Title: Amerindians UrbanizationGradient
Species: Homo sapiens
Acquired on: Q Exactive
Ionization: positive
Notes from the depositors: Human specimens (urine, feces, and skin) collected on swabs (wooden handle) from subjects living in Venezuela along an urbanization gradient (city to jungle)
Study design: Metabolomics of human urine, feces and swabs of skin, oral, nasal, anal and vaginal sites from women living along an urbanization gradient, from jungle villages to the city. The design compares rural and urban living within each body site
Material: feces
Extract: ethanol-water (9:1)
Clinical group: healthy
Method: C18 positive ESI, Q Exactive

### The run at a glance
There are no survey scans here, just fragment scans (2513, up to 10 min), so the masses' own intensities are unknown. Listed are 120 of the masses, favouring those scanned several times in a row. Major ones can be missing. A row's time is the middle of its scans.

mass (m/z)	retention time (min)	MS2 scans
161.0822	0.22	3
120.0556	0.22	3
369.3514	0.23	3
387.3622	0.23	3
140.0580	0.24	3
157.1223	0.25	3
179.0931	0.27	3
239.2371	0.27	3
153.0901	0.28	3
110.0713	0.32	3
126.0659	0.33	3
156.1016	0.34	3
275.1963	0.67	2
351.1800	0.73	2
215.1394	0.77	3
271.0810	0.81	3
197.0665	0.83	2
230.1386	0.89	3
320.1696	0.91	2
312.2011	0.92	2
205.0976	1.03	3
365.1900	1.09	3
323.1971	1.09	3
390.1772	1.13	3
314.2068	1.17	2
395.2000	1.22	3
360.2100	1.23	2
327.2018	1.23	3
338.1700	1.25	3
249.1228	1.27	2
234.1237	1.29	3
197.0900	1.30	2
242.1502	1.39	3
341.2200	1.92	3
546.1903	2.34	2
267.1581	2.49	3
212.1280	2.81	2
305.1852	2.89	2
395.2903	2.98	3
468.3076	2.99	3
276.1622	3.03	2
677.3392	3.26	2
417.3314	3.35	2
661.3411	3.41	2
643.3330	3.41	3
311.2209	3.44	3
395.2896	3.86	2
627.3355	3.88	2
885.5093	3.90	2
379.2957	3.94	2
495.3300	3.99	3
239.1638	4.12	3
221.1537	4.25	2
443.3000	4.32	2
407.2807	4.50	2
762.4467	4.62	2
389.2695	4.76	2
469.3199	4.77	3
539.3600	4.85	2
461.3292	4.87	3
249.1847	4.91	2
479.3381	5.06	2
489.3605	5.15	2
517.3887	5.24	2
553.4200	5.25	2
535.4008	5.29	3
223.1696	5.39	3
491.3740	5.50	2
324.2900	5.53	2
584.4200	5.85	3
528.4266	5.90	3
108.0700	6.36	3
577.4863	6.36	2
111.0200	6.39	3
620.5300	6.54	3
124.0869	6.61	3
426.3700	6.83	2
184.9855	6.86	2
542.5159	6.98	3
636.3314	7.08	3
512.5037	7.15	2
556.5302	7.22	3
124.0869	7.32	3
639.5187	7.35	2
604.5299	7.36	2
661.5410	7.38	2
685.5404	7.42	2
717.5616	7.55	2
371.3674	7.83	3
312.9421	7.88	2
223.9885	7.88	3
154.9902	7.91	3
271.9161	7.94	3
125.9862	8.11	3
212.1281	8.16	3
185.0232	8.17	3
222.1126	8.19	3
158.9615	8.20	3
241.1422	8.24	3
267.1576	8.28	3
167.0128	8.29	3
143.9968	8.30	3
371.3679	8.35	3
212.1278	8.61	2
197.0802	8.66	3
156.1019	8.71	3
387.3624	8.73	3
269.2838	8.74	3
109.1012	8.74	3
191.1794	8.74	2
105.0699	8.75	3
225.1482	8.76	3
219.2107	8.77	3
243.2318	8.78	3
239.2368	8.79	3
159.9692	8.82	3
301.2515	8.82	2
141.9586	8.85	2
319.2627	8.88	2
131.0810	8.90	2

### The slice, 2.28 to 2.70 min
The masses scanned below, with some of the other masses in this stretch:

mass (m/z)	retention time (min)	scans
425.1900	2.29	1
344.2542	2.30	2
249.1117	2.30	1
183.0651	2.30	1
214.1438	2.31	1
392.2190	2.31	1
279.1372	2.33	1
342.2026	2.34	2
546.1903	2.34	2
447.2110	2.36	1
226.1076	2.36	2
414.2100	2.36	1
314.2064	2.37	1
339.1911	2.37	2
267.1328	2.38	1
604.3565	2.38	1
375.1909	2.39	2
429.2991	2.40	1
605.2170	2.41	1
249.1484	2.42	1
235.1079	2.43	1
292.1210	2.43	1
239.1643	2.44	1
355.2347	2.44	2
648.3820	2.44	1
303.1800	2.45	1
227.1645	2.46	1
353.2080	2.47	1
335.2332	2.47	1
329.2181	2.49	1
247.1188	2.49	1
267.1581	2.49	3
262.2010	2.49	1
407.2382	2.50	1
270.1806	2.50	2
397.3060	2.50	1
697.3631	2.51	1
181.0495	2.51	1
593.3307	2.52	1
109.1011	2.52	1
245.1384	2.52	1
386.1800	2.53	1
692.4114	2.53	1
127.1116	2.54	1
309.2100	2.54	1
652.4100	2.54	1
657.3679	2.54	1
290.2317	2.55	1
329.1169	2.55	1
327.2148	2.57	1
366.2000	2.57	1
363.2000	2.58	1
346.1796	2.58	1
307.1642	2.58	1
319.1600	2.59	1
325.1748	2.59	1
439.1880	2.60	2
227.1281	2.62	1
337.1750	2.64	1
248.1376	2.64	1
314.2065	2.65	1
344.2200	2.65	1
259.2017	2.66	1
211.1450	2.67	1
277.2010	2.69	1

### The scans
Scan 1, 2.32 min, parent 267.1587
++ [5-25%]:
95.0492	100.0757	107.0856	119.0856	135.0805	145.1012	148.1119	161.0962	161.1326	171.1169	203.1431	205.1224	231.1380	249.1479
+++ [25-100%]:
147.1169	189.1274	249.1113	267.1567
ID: Neutral losses: H2O to 249.1479, 2 H2O to 231.1380, CH2O2 + H2O to 203.1431. Low-mass fragments fit 161.1326 C12H17+, 148.1119 C10H14N+, 147.1169 C11H15+, 145.1012 C11H13+, 119.0856 C9H11+, 107.0856 C8H11+.

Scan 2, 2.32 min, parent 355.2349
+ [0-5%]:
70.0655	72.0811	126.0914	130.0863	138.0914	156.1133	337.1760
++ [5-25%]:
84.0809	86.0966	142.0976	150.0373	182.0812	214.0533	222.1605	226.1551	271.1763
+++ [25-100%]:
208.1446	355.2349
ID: Low-mass fragments fit 86.0966 C5H12N+, 84.0809 C5H10N+, 72.0811 C4H10N+, 70.0655 C4H8N+. Ranked ion formulas (unconfirmed): C17H31N4O4+ 0.47.

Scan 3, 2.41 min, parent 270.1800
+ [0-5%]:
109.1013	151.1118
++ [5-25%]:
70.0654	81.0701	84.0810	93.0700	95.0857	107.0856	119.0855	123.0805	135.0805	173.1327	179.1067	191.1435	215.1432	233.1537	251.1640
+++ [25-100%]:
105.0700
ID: Ranked ion formulas (unconfirmed): C13H24N3O3+ 0.65. If right, neutral C13H23N3O3, [M+H]+. Under C13H24N3O3+: fragments: 179.1067 C11H15O2+, 151.1118 C10H15O+, 135.0805 C9H11O+, 123.0805 C8H11O+, 119.0855 C9H11+, 109.1013 C8H13+, 107.0856 C8H11+, 105.0700 C8H9+, 95.0857 C7H11+, 93.0700 C7H9+, 84.0810 C5H10N+, 81.0701 C6H9+, 70.0654 C4H8N+.

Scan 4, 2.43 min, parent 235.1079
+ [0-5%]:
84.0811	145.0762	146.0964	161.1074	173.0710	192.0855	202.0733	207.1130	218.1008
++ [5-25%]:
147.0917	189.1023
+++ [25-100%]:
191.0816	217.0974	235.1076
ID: Tentatively 4-(2-hydroxyethyl)-6,7-dimethyl-1H-quinoxaline-2,3-dione, Cc1cc2[nH]c(=O)c(=O)n(CCO)c2cc1C (C12H14N2O3, [M+H]+). Confidence 0.56.
Candidates for C12H14N2O3 [M+H]+, with the chance of each: 0.56 4-(2-hydroxyethyl)-6,7-dimethyl-1H-quinoxaline-2,3-dione, Cc1cc2[nH]c(=O)c(=O)n(CCO)c2cc1C; 0.44 none of these
Peaks: 235.1076: C12H15N2O3+ precursor; 217.0974: C12H13N2O2+ (H2O lost); 191.0816: C10H11N2O2+ (C2H4O lost); 189.1023: C11H13N2O+ (CH2O2 lost); 173.0710: C10H9N2O+ (C2H6O2 lost); 161.1074: C10H13N2+ (C2H2O3 lost); 147.0917: C9H11N2+ (C3H4O3 lost)

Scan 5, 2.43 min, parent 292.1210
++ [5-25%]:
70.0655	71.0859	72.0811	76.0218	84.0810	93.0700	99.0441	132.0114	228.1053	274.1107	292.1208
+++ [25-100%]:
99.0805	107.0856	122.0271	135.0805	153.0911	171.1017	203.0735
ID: C12H22NO5S+; most likely C12H21NO5S as [M+H]+. No structure assigned. Confidence 0.98. Class: Carboxylic acids and derivatives.
Peaks: 292.1208: C12H22NO5S+ precursor; 274.1107: C12H20NO4S+ (H2O lost); 228.1053: C11H18NO2S+ (CH2O2 + H2O lost); 203.0735: C9H15O3S+ (C3H7NO2 lost); 171.1017: C9H15O3+ (C3H7NO2S lost); 153.0911: C9H13O2+ (C3H9NO3S lost); 135.0805: C9H11O+; 132.0114: C4H6NO2S+ (C8H16O3 lost); 122.0271: C3H8NO2S+ (C9H14O3 lost); 107.0856: C8H11+ (C4H11NO5S lost); 99.0805: C6H11O+ (C6H11NO4S lost); 99.0441: C5H7O2+ (C7H15NO3S lost); 93.0700: C7H9+ (C5H13NO5S lost); 84.0810: C5H10N+; 76.0218: C2H6NS+; 72.0811: C4H10N+; 71.0859: C5H11+; 70.0655: C4H8N+

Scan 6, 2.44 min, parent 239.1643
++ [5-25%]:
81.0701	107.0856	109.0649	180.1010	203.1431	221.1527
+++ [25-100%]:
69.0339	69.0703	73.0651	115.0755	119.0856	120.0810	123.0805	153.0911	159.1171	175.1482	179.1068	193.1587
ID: Neutral losses: 2 H2O to 203.1431, CH2O2 to 193.1587, CH2O2 + H2O to 175.1482. Low-mass fragments fit 119.0856 C9H11+, 107.0856 C8H11+, 81.0701 C6H9+, 73.0651 C4H9O+, 69.0703 C5H9+, 69.0339 C4H5O+.

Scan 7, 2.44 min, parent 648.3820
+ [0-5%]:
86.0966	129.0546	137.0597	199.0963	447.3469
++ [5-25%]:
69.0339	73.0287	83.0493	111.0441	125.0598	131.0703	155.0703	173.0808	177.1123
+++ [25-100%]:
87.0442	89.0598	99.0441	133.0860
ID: C28H58NO15+; most likely C28H54O15 as [M+NH4]+. No structure assigned. Confidence 0.96.
Candidates for C28H54O15 [M+NH4]+, with the chance of each: 0.14 OCCOCCOCCOCCOCCOCCOC1COC2C(OCCOCCOCCOCCOCCO)COC12 (in silico); 0.86 none of these
Peaks: 177.1123: C8H17O4+; 173.0808: C8H13O4+; 155.0703: C8H11O3+; 137.0597: C8H9O2+; 131.0703: C6H11O3+; 125.0598: C7H9O2+; 111.0441: C6H7O2+; 99.0441: C5H7O2+; 89.0598: C4H9O2+; 87.0442: C4H7O2+; 83.0493: C5H7O+; 73.0287: C3H5O2+; 69.0339: C4H5O+

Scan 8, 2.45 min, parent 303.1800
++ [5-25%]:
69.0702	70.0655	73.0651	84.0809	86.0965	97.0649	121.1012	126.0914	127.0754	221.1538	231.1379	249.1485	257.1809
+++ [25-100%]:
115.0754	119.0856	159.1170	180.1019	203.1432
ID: Low-mass fragments fit 86.0965 C5H12N+, 84.0809 C5H10N+, 73.0651 C4H9O+, 70.0655 C4H8N+, 69.0702 C5H9+.

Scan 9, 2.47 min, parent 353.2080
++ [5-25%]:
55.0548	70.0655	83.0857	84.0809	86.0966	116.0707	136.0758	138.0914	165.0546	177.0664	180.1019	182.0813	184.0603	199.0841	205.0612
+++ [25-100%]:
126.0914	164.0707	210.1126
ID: Ion formula probably C18H29N2O5+. This scan alone may not settle the call. Confidence 0.60.
Peaks: 210.1126: C11H16NO3+ (C7H13NO2 lost); 199.0841: C9H13NO4+•; 184.0603: C8H10NO4+ (C10H19NO lost); 182.0813: C9H12NO3+ (C9H17NO2 lost); 180.1019: C10H14NO2+ (C8H15NO3 lost); 177.0664: C9H9N2O2+ (C9H20O3 lost); 165.0546: C9H9O3+ (C9H20N2O2 lost); 164.0707: C9H10NO2+ (C9H19NO3 lost); 138.0914: C8H12NO+; 136.0758: C8H10NO+; 126.0914: C7H12NO+; 116.0707: C5H10NO2+; 86.0966: C5H12N+; 84.0809: C5H10N+; 83.0857: C6H11+; 70.0655: C4H8N+; 55.0548: C4H7+

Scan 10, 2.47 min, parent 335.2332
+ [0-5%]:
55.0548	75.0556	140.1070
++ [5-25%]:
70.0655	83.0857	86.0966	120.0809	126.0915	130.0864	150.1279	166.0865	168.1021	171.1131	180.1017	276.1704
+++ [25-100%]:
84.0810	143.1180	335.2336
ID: Ion formula probably C19H31N2O3+. Confidence 0.61.
Peaks: 335.2336: C19H31N2O3+ precursor; 276.1704: C17H24O3+•; 180.1017: C10H14NO2+ (C9H17NO lost); 171.1131: C8H15N2O2+ (C11H16O lost); 168.1021: C9H14NO2+ (C10H17NO lost); 166.0865: C9H12NO2+ (C10H19NO lost); 150.1279: C10H16N+ (C9H15NO3 lost); 143.1180: C7H15N2O+ (C12H16O2 lost); 140.1070: C8H14NO+ (C11H17NO2 lost); 130.0864: C6H12NO2+; 126.0915: C7H12NO+; 120.0809: C8H10N+; 86.0966: C5H12N+; 84.0810: C5H10N+; 83.0857: C6H11+; 75.0556: C2H7N2O+; 70.0655: C4H8N+; 55.0548: C4H7+

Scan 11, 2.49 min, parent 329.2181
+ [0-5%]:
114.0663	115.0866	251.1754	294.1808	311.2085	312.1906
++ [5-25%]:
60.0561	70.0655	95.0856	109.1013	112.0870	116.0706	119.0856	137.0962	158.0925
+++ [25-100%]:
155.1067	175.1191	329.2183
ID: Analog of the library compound (CCCC=CC(=O)NC(CCCNC(=N)N)C(=O)O); mass difference +58.0419, +C3H6O. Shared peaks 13, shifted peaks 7. So [M+H]+ of C15H28N4O4. The formula is firmer than the structure.
Peaks: 329.2183: C15H29N4O4+ precursor; 312.1906: C15H26N3O4+ (NH3 lost); 311.2085: C15H27N4O3+ (H2O lost); 251.1754: C14H23N2O2+ (CH6N2O2 lost); 175.1191: C6H15N4O2+ (C9H14O2 lost); 158.0925: C6H12N3O2+ (C9H17NO2 lost); 155.1067: C9H15O2+ (C6H14N4O2 lost); 137.0962: C9H13O+ (C6H16N4O3 lost); 116.0706: C5H10NO2+; 115.0866: C5H11N2O+; 112.0870: C5H10N3+; 70.0655: C4H8N+

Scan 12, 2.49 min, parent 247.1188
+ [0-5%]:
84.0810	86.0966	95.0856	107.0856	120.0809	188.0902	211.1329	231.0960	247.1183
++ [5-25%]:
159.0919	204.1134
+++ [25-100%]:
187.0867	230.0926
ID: C12H15N4O2+; most likely C12H14N4O2 as [M+H]+. No structure assigned. Confidence 0.99.
Peaks: 247.1183: C12H15N4O2+ precursor; 230.0926: C12H12N3O2+ (NH3 lost); 204.1134: C11H14N3O+ (HNCO lost); 187.0867: C11H11N2O+ (CH4N2O lost); 159.0919: C10H11N2+ (C2H4N2O2 lost)

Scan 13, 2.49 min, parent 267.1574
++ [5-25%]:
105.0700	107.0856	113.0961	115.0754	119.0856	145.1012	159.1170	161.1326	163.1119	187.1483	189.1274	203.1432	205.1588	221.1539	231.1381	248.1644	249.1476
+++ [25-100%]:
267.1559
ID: Neutral losses: H2O to 249.1476. Low-mass fragments fit 161.1326 C12H17+, 159.1170 C12H15+, 145.1012 C11H13+, 119.0856 C9H11+, 107.0856 C8H11+, 105.0700 C8H9+.

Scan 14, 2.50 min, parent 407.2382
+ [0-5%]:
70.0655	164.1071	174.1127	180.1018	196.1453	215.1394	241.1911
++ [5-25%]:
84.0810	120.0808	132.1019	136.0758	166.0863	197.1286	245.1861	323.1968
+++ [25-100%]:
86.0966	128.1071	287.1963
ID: Neutral losses: C6H10O5 to 245.1861. Low-mass fragments fit 120.0808 C8H10N+, 86.0966 C5H12N+, 84.0810 C5H10N+. Ranked ion formulas (unconfirmed): C18H35N2O8+ 0.22.

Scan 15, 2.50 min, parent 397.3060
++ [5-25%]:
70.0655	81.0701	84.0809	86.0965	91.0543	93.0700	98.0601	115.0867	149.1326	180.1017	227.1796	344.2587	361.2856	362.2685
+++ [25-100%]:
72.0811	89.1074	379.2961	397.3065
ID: C22H41N2O4+; most likely C22H40N2O4 as [M+H]+. No structure assigned. Confidence 0.87.
Peaks: 397.3065: C22H41N2O4+ precursor; 379.2961: C22H39N2O3+ (H2O lost); 362.2685: C22H36NO3+ (H2O + NH3 lost); 361.2856: C22H37N2O2+ (2 H2O lost); 344.2587: C22H34NO2+ (2 H2O + NH3 lost); 180.1017: C10H14NO2+; 149.1326: C11H17+; 115.0867: C5H11N2O+; 98.0601: C5H8NO+; 93.0700: C7H9+; 91.0543: C7H7+; 89.1074: C4H13N2+; 86.0965: C5H12N+; 84.0809: C5H10N+; 81.0701: C6H9+; 72.0811: C4H10N+; 70.0655: C4H8N+

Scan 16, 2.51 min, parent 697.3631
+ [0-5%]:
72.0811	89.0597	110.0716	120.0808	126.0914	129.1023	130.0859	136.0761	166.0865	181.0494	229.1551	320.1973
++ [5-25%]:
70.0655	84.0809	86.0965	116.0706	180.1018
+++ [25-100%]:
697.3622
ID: Low-mass fragments fit 136.0761 C8H10NO+, 120.0808 C8H10N+, 116.0706 C5H10NO2+, 89.0597 C4H9O2+, 86.0965 C5H12N+, 84.0809 C5H10N+, 72.0811 C4H10N+, 70.0655 C4H8N+.

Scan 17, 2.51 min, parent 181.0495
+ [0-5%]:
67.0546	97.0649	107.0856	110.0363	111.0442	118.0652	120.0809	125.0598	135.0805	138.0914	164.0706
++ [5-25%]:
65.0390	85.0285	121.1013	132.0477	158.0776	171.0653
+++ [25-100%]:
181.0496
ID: Low-mass fragments fit 118.0652 C8H8N+, 85.0285 C4H5O2+, 67.0546 C5H7+, 65.0390 C5H5+.

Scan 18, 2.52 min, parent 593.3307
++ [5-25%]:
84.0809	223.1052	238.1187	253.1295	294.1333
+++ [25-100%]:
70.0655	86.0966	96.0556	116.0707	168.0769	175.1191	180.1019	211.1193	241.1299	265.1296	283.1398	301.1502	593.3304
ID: Tentatively Urobilinogen, CCC1=C(C)C(Cc2[nH]c(Cc3[nH]c(CC4NC(=O)C(C)=C4CC)c(C)c3CCC(=O)O)c(CCC(=O)O)c2C)NC1=O or a related isomer (C33H44N4O6, [M+H]+). This scan alone may not settle the call. Confidence 0.51.
Candidates for C33H44N4O6 [M+H]+, with the chance of each: 0.33 Urobilinogen, CCC1=C(C)C(Cc2[nH]c(Cc3[nH]c(CC4NC(=O)C(C)=C4CC)c(C)c3CCC(=O)O)c(CCC(=O)O)c2C)NC1=O; 0.67 none of these
Peaks: 593.3304: C33H45N4O6+ precursor; 301.1502: C12H21N4O5+; 294.1333: C15H20NO5+; 283.1398: C12H19N4O4+; 265.1296: C12H17N4O3+; 253.1295: C11H17N4O3+; 241.1299: C10H17N4O3+; 238.1187: C11H16N3O3+; 211.1193: C9H15N4O2+; 180.1019: C10H14NO2+; 175.1191: C6H15N4O2+; 168.0769: C7H10N3O2+; 116.0707: C5H10NO2+; 96.0556: C4H6N3+; 86.0966: C5H12N+; 84.0809: C5H10N+; 70.0655: C4H8N+

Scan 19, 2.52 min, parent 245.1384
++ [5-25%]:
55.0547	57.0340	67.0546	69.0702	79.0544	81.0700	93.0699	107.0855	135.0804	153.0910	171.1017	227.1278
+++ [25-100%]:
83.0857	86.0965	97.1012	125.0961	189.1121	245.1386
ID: Neutral losses: H2O to 227.1278, C6H10O5 to 83.0857. Low-mass fragments fit 107.0855 C8H11+, 97.1012 C7H13+, 93.0699 C7H9+, 86.0965 C5H12N+, 83.0857 C6H11+, 81.0700 C6H9+, 79.0544 C6H7+, 69.0702 C5H9+, 67.0546 C5H7+, 57.0340 C3H5O+, 55.0547 C4H7+.

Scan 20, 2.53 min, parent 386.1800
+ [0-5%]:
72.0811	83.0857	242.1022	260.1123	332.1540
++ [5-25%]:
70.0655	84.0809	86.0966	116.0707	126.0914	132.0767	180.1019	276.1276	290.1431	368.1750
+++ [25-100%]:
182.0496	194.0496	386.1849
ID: Low-mass fragments fit 116.0707 C5H10NO2+, 86.0966 C5H12N+, 84.0809 C5H10N+, 83.0857 C6H11+, 72.0811 C4H10N+, 70.0655 C4H8N+.

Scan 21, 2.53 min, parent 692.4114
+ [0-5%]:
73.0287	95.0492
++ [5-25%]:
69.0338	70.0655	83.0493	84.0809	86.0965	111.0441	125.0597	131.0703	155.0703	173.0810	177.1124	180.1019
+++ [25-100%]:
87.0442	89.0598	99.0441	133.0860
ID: C30H62NO16+; most likely C30H58O16 as [M+NH4]+. No structure assigned. Confidence 0.94.
Candidates for C30H58O16 [M+NH4]+, with the chance of each: 0.13 OCCOCCOCCOCCOCCOCCOC1COC2C(OCCOCCOCCOCCOCCOCCO)COC12 (in silico); 0.05 O=C(O)CCCCC(=O)OCCOCCOCCOCCOCCOCCOCCOCCOCCOCCOCCOCCO; 0.03 O=C(CCCCC(=O)OCCOCCOCCOCCOCCOCCO)OCCOCCOCCOCCOCCOCCO (in silico); 0.79 none of these
Peaks: 180.1019: C10H14NO2+; 177.1124: C8H17O4+; 173.0810: C8H13O4+; 155.0703: C8H11O3+; 131.0703: C6H11O3+; 125.0597: C7H9O2+; 111.0441: C6H7O2+; 99.0441: C5H7O2+; 95.0492: C6H7O+; 89.0598: C4H9O2+; 87.0442: C4H7O2+; 83.0493: C5H7O+; 73.0287: C3H5O2+; 69.0338: C4H5O+

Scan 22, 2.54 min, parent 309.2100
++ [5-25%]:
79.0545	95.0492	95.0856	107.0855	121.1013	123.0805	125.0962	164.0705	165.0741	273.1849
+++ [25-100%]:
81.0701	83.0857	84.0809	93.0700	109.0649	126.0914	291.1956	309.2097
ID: Low-mass fragments fit 107.0855 C8H11+, 95.0856 C7H11+, 93.0700 C7H9+, 84.0809 C5H10N+, 83.0857 C6H11+, 81.0701 C6H9+, 79.0545 C6H7+.

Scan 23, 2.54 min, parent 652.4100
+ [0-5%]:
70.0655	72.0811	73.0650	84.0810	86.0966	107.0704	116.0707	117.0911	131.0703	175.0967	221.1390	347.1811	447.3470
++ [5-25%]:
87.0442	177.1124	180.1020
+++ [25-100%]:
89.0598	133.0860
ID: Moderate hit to HO-PEG14-OH, OCCOCCOCCOCCOCCOCCOCCOCCOCCOCCOCCOCCOCCOCCO; C28H58O15 as [M+NH4]+. The formula is firmer than the structure.
Peaks: 221.1390: C10H21O5+; 177.1124: C8H17O4+; 175.0967: C8H15O4+; 131.0703: C6H11O3+; 117.0911: C6H13O2+; 89.0598: C4H9O2+; 87.0442: C4H7O2+; 73.0650: C4H9O+

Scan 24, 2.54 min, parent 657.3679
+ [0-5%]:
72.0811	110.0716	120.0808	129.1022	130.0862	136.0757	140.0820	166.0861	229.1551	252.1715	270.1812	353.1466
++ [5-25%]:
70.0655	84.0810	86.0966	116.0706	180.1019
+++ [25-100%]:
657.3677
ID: Appears at about the same time as scan 23, and the two masses fit one molecule, C28H58O15, as [M+NH4]+ there and [M+Na]+ here. Going by this scan only: Low-mass fragments fit 120.0808 C8H10N+, 116.0706 C5H10NO2+, 86.0966 C5H12N+, 84.0810 C5H10N+, 72.0811 C4H10N+, 70.0655 C4H8N+.

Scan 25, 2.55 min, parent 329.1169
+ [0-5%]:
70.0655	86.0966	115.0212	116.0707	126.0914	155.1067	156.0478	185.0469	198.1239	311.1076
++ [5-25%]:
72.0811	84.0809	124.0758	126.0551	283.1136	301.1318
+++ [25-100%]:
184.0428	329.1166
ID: Ion formula probably C14H21N2O5S+. Confidence 0.62.
Peaks: 329.1166: C14H21N2O5S+ precursor; 184.0428: C8H10NO2S+ (C6H11NO3 lost); 156.0478: C7H10NOS+ (C7H11NO4 lost); 126.0914: C7H12NO+; 126.0551: C6H8NO2+; 124.0758: C7H10NO+; 86.0966: C5H12N+; 84.0809: C5H10N+; 72.0811: C4H10N+; 70.0655: C4H8N+

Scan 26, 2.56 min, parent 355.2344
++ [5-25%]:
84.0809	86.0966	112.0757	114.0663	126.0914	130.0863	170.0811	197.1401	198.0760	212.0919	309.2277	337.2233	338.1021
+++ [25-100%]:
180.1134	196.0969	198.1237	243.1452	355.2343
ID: Ion formula probably C17H31N4O4+. Confidence 0.59.
Peaks: 355.2343: C17H31N4O4+ precursor; 337.2233: C17H29N4O3+ (H2O lost); 309.2277: C16H29N4O2+ (CH2O2 lost); 243.1452: C10H19N4O3+ (C7H12O lost); 212.0919: C10H14NO4+ (C7H17N3 lost); 198.1237: C9H16N3O2+ (C8H15NO2 lost); 198.0760: C9H12NO4+ (C8H19N3 lost); 197.1401: C9H17N4O+ (C8H14O3 lost); 196.0969: C10H14NO3+ (C7H17N3O lost); 180.1134: C9H14N3O+ (C8H17NO3 lost); 170.0811: C8H12NO3+ (C9H19N3O lost); 130.0863: C6H12NO2+; 126.0914: C7H12NO+; 114.0663: C4H8N3O+; 112.0757: C6H10NO+; 86.0966: C5H12N+; 84.0809: C5H10N+

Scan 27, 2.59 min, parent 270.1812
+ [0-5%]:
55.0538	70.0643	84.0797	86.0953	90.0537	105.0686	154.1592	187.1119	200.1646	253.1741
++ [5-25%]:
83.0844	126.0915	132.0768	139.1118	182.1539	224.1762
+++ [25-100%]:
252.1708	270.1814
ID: Ion formula C13H24N3O3+; adduct and structure open. Confidence 1.00.
Peaks: 270.1814: C13H24N3O3+ precursor; 252.1708: C13H22N3O2+ (H2O lost); 224.1762: C12H22N3O+ (CH2O2 lost); 182.1539: C11H20NO+ (C2H4N2O2 lost); 139.1118: C9H15O+ (C4H9N3O2 lost); 132.0768: C4H10N3O2+ (C9H14O lost); 126.0915: C7H12NO+ (C6H12N2O2 lost)

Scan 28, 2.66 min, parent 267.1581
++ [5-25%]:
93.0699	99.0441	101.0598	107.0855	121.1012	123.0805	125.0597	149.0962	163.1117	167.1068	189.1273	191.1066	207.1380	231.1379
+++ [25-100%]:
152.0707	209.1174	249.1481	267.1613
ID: C15H23O4+; most likely C15H22O4 as [M+H]+. No structure assigned. Confidence 0.79.
Peaks: 267.1613: C15H23O4+ precursor; 249.1481: C15H21O3+ (H2O lost); 231.1379: C15H19O2+ (2 H2O lost); 209.1174: C12H17O3+ (C3H6O lost); 207.1380: C13H19O2+ (C2H4O2 lost); 191.1066: C12H15O2+ (C3H8O2 lost); 189.1273: C13H17O+ (C2H6O3 lost); 167.1068: C10H15O2+ (C5H8O2 lost); 163.1117: C11H15O+ (C4H8O3 lost); 149.0962: C10H13O+ (C5H10O3 lost); 125.0597: C7H9O2+ (C8H14O2 lost); 123.0805: C8H11O+ (C7H12O3 lost); 107.0855: C8H11+ (C7H12O4 lost); 101.0598: C5H9O2+ (C10H14O2 lost); 99.0441: C5H7O2+ (C10H16O2 lost); 93.0699: C7H9+ (C8H14O4 lost)

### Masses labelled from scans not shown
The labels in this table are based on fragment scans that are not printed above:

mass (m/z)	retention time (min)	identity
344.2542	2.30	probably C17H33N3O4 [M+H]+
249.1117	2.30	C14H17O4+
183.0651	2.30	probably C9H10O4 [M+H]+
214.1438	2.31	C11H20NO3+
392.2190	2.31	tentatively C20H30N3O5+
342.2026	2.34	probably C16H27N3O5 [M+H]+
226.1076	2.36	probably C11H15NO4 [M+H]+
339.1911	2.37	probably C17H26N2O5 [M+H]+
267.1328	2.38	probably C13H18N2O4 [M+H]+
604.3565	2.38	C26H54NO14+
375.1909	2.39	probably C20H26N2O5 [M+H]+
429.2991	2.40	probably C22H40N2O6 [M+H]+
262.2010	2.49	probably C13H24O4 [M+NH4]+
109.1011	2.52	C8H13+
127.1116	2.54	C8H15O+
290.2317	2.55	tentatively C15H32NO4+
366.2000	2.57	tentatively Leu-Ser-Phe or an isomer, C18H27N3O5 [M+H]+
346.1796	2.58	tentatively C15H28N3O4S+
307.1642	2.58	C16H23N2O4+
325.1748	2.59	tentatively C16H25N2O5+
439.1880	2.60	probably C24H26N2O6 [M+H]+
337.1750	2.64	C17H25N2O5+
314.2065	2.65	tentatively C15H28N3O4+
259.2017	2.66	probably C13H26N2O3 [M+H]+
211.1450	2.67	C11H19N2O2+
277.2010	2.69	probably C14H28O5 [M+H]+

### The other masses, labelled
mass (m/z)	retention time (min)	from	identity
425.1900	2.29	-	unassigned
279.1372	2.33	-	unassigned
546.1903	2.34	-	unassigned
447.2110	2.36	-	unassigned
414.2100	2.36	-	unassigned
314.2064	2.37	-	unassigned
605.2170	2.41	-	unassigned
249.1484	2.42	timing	probably [M+H-H2O]+ of the molecule that gives 267.1581 (C15H22O4)
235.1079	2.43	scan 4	tentatively 4-(2-hydroxyethyl)-6,7-dimethyl-1H-quinoxaline-2,3-dione, C12H14N2O3 [M+H]+
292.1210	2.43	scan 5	probably C12H21NO5S [M+H]+
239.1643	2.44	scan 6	unassigned
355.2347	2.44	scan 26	tentatively C17H31N4O4+
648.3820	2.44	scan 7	probably C28H54O15 [M+NH4]+
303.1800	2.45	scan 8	unassigned
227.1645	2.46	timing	probably [M+H-H2O]+ of the molecule that gives 262.2010 (C13H24O4)
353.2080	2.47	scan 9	tentatively C18H29N2O5+
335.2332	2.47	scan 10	tentatively C19H31N2O3+
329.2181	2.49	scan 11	probably C15H28N4O4 [M+H]+
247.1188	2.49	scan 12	probably C12H14N4O2 [M+H]+
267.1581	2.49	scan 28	probably C15H22O4 [M+H]+
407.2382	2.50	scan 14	unassigned
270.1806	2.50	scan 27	C13H24N3O3+
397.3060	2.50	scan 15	probably C22H40N2O4 [M+H]+
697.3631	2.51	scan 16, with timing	probably [M+Na]+ of the molecule that gives 692.4114 (C30H58O16)
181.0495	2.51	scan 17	unassigned
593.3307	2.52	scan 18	tentatively Urobilinogen or an isomer, C33H44N4O6 [M+H]+
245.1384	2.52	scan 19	unassigned
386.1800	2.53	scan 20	unassigned
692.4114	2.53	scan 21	probably C30H58O16 [M+NH4]+
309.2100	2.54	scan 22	unassigned
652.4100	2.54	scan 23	tentatively HO-PEG14-OH or an isomer, C28H58O15 [M+NH4]+, usually a lab contaminant
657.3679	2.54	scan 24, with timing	probably [M+Na]+ of the molecule that gives 652.4100 (tentatively HO-PEG14-OH or an isomer), usually a lab contaminant
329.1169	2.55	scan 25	tentatively C14H21N2O5S+
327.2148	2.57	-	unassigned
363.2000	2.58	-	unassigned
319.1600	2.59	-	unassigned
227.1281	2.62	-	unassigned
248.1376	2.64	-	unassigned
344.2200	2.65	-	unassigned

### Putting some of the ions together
- At 2.49 min, 2 masses probably come from one molecule, C15H22O4: 267.1581 [M+H]+ and 249.1484 [M+H-H2O]+.
- At 2.49 min, 2 masses probably come from one molecule, C13H24O4: 262.2010 [M+NH4]+ and 227.1645 [M+H-H2O]+.
- At 2.53 min, 2 masses probably come from one molecule, C30H58O16: 692.4114 [M+NH4]+ and 697.3631 [M+Na]+.
- At 2.54 min, 2 masses probably come from one molecule, tentatively HO-PEG14-OH or an isomer (C28H58O15), usually a lab contaminant: 652.4100 [M+NH4]+ and 657.3679 [M+Na]+.